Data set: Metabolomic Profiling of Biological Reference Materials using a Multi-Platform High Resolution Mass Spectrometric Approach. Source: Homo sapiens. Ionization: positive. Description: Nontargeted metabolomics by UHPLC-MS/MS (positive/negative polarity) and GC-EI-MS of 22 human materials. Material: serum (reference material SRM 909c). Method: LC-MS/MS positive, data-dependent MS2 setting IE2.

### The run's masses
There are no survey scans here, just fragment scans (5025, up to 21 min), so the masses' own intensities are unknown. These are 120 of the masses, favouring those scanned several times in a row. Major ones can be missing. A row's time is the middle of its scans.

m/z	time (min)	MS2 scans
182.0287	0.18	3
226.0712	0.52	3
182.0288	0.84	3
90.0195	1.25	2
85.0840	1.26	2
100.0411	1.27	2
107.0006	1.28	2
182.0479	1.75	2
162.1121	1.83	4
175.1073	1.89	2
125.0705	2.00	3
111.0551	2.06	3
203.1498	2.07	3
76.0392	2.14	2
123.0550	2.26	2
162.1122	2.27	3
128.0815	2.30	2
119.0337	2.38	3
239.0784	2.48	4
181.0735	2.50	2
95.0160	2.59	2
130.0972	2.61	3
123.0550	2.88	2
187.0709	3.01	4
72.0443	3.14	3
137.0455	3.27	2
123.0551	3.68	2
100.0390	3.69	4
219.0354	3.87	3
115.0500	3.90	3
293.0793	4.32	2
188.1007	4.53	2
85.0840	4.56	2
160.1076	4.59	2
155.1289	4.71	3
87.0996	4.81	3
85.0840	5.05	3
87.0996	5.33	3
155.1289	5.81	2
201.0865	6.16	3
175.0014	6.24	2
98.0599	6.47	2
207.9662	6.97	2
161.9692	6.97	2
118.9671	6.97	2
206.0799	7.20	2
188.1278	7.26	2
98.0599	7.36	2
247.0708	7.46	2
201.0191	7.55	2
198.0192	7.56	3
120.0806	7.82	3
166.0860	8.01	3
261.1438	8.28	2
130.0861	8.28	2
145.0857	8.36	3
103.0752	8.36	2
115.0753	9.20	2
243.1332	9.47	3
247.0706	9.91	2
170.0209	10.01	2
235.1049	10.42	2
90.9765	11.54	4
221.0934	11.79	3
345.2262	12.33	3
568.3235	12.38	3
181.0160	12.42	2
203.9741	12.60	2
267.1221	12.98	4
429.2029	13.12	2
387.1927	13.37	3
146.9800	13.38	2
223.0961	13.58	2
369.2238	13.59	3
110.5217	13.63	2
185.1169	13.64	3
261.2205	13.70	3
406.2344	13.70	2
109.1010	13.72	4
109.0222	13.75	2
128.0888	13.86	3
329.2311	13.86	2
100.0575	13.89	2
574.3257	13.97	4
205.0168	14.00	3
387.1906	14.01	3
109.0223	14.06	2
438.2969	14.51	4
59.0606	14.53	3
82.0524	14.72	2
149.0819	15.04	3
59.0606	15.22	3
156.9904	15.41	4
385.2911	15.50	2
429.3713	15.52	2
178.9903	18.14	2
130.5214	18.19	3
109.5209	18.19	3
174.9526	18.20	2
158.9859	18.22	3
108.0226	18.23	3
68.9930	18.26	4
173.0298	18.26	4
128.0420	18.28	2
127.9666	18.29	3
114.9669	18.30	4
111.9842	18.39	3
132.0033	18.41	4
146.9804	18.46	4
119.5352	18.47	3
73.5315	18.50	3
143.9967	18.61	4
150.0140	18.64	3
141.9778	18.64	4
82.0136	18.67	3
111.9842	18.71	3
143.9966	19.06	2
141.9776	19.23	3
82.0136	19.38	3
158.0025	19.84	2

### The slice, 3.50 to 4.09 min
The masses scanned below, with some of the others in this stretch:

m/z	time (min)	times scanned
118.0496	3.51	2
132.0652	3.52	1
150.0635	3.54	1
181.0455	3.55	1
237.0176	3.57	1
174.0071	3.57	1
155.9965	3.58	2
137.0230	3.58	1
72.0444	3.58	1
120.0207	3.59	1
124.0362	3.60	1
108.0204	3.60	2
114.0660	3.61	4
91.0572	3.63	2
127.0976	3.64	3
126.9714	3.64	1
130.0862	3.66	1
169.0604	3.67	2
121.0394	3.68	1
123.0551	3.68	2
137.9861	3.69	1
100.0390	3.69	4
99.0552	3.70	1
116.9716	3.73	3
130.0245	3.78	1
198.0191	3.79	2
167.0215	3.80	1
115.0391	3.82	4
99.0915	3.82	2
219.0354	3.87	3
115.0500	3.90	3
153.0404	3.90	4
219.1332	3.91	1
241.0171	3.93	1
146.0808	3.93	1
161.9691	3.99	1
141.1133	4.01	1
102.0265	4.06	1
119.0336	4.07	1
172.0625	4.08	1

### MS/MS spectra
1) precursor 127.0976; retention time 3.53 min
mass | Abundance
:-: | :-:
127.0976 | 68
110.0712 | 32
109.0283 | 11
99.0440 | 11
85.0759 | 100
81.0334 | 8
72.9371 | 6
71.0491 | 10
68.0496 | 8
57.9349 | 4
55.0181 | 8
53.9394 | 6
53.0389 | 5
Likely formula C5H10N4 ([M+H]+, ion C5H11N4+).
Candidates for C5H10N4 [M+H]+, with the chance of each: 2-(3-cyanopropyl)guanidine, N#CCCCN=C(N)N (32%); N=C(N)N1CCCC1=N (in silico) (6%); 5-methyl-4,5-dihydropyrimidine-2,6-diamine, CC1CN=C(N)N=C1N (4%); other (58%)
Fragment ions: 127.0976 precursor; 110.0712 C5H8N3+ loss of NH3; 85.0759 C4H9N2+ loss of CH2N2; 68.0496 C4H6N+ loss of CH5N3

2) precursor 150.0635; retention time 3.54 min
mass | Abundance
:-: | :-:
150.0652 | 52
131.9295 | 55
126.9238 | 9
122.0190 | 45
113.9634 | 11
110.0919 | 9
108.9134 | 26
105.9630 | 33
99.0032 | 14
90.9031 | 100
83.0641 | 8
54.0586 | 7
Tentative composition C5H9N3NaO+. Another ion of the same compound would help confirm this.

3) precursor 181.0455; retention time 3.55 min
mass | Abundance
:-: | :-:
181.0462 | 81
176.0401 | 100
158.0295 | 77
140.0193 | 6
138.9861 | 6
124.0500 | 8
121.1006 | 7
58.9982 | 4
No confident match or formula.

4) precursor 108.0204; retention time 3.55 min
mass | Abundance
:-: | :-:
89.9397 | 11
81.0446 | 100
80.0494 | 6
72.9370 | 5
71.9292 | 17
Tentative composition C3H7ClNO+. Another ion of the same compound would help confirm this. Some main peaks are unassigned, so the spectrum may be mixed.

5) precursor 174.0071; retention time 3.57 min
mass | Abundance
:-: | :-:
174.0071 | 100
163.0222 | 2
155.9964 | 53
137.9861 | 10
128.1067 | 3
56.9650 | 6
Losses from the precursor: H2O to 155.9964, 2 H2O to 137.9861.

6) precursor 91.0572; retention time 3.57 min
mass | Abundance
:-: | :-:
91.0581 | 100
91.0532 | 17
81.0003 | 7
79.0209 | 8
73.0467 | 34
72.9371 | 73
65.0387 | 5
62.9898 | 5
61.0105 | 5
Losses from the precursor: H2O to 73.0467.

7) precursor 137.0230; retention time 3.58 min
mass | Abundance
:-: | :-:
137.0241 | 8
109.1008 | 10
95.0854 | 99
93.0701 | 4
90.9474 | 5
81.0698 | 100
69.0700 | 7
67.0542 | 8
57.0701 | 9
Tentative composition C7H5O3+. Possibly formed in the source. Some main peaks are unassigned, so the spectrum may be mixed.

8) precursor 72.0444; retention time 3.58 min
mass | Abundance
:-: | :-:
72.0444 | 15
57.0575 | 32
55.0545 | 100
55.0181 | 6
Composition C3H6NO+; not identified further. This scan alone may not settle the call. Some main peaks are unassigned, so the spectrum may be mixed.

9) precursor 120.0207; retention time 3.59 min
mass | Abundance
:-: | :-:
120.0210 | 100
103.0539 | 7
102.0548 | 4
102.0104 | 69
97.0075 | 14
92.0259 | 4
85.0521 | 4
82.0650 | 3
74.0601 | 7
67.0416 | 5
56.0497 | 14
Tentative composition C5H7KN+. Another ion of the same compound would help confirm this.

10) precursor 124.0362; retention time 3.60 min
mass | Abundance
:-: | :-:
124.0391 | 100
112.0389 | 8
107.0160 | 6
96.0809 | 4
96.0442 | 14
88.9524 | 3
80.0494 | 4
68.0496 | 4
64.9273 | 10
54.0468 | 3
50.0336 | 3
Fragments with one fitting formula: 68.0496 C4H6N+.

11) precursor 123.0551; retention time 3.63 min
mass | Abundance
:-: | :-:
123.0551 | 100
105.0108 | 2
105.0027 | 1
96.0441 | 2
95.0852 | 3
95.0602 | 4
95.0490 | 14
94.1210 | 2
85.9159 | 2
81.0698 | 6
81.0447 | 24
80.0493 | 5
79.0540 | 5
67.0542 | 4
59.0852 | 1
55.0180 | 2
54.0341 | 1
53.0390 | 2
Composition C6H7N2O+; not identified further.
Fragment ions: 123.0551 precursor; 96.0441 C5H6NO+ loss of HCN; 95.0602 C5H7N2+ loss of CO; 81.0447 C4H5N2+ loss of C2H2O; 80.0493 C5H6N+ loss of HNCO; 67.0542 C5H7+ loss of CN2O; 55.0180 C3H3O+ loss of C3H4N2; 54.0341 C3H4N+ loss of C3H3NO; 53.0390 C4H5+ loss of C2H2N2O

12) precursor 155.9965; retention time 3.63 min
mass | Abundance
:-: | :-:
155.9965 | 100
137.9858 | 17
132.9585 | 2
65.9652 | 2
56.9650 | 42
Reads as inorganic or metal-containing ion.

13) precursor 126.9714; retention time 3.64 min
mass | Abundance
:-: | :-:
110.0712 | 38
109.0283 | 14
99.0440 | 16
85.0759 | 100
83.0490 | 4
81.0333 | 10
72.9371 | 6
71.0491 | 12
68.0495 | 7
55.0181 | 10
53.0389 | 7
No confident match or formula.

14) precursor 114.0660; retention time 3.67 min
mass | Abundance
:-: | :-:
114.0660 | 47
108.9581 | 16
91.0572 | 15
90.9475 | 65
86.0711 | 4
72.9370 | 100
Composition C4H8N3O+; not identified further. This scan alone may not settle the call. Some main peaks are unassigned, so the spectrum may be mixed.

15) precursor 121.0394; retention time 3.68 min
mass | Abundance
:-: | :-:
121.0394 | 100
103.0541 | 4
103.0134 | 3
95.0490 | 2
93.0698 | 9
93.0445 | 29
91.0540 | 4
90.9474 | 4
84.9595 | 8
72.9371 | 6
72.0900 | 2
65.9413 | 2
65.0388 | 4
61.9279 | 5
Composition C6H5N2O+; not identified further.

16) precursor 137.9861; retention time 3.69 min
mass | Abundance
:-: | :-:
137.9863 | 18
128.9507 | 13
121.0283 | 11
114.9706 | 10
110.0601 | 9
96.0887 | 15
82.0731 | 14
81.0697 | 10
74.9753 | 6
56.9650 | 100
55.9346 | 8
Reads as calcium adduct ion (CaC4H4NO2+).

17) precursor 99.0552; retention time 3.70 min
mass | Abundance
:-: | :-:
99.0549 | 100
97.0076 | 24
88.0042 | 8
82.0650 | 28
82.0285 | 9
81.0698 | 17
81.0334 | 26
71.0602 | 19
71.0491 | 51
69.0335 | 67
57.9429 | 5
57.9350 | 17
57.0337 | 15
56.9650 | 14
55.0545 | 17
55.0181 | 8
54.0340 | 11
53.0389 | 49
Composition C4H7N2O+; not identified further.

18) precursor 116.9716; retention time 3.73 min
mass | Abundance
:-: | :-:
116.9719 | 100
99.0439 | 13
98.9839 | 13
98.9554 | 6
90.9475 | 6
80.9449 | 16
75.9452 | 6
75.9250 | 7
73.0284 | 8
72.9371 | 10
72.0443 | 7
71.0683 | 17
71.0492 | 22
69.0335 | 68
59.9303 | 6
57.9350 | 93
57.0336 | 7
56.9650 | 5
Reads as inorganic or metal-containing ion. This scan alone may not settle the call.

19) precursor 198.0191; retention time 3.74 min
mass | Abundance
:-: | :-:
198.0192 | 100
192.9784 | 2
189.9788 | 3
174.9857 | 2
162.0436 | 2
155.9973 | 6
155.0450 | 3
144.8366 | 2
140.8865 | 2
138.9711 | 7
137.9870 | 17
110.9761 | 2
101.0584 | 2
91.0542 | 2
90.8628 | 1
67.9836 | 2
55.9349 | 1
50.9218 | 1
Losses from the precursor: HCl to 162.0436.

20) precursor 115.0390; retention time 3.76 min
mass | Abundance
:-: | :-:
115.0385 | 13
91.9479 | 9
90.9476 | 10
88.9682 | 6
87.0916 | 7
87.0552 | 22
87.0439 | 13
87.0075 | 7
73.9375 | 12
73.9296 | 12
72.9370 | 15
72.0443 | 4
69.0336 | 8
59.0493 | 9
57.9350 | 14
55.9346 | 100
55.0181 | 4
Composition C5H7O3+; not identified further. This scan alone may not settle the call. Some main peaks are unassigned, so the spectrum may be mixed.

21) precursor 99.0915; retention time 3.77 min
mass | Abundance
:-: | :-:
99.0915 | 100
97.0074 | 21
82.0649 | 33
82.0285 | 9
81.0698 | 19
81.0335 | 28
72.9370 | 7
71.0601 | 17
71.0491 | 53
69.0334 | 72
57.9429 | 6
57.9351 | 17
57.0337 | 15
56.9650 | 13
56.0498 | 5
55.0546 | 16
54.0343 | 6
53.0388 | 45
Likely formula C5H10N2 ([M+H]+, ion C5H11N2+).

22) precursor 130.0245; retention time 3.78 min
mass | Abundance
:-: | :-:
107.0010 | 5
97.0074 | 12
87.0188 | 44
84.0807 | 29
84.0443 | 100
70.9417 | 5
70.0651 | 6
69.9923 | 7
Composition C3H4N3O3+; not identified further. Possibly formed in the source. Some main peaks are unassigned, so the spectrum may be mixed.

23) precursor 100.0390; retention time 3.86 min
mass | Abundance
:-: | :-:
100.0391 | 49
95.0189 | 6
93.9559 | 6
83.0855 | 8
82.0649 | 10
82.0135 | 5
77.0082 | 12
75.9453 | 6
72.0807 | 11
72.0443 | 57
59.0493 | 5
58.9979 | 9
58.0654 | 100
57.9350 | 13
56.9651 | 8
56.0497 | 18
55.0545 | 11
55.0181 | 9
Composition C4H6NO2+; not identified further.

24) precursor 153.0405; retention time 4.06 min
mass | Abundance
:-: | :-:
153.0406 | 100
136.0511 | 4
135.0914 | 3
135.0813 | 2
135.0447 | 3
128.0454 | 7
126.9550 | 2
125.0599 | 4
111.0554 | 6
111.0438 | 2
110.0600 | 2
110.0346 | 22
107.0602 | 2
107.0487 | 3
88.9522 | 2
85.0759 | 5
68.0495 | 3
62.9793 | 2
Likely formula C5H4N4O2 ([M+H]+, ion C5H5N4O2+).

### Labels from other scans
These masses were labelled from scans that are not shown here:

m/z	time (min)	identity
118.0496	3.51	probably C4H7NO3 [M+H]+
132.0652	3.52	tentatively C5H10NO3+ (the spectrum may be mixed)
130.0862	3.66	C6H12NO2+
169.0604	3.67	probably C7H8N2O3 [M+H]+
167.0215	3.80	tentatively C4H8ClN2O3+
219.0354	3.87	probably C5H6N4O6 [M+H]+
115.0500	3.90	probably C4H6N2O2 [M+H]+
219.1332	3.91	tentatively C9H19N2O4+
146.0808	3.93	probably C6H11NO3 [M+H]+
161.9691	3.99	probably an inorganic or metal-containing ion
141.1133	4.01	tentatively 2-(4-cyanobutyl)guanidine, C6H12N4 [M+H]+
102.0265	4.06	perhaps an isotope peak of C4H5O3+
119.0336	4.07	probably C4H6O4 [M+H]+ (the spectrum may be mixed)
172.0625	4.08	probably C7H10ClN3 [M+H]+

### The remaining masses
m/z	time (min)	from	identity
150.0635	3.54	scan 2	tentatively C5H9N3NaO+
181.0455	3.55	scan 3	no label
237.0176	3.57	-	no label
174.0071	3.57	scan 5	no label
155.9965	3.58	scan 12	probably an inorganic or metal-containing ion
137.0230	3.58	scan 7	tentatively C7H5O3+ (the spectrum may be mixed)
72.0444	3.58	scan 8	probably C3H6NO+ (the spectrum may be mixed)
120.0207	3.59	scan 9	tentatively C5H7KN+
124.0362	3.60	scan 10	no label
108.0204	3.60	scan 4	tentatively C3H7ClNO+ (the spectrum may be mixed)
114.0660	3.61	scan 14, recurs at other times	probably C4H8N3O+ (the spectrum may be mixed) (perhaps background, or a peak's tail)
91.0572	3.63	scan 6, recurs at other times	no label (perhaps background, or a peak's tail)
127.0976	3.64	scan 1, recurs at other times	probably C5H10N4 [M+H]+ (perhaps background, or a peak's tail)
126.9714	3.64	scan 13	no label
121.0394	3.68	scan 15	probably C6H5N2O+
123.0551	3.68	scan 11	C6H7N2O+
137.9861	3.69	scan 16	probably a calcium adduct ion
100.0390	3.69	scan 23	probably C4H6NO2+
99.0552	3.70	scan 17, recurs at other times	probably C4H7N2O+ (perhaps background, or a peak's tail)
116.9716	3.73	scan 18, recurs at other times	probably an inorganic or metal-containing ion (perhaps background, or a peak's tail)
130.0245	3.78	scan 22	probably C3H4N3O3+ (the spectrum may be mixed)
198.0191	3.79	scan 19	no label
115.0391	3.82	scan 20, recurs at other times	probably C5H7O3+ (the spectrum may be mixed) (perhaps background, or a peak's tail)
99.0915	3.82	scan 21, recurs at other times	probably C5H10N2 [M+H]+ (perhaps background, or a peak's tail)
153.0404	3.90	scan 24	probably C5H4N4O2 [M+H]+
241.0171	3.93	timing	probably [M+Na]+ of the molecule that gives 219.0354 (C5H6N4O6)

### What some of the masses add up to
- At 3.87 min, 2 masses probably come from one molecule, C5H6N4O6: 219.0354 [M+H]+ and 241.0171 [M+Na]+.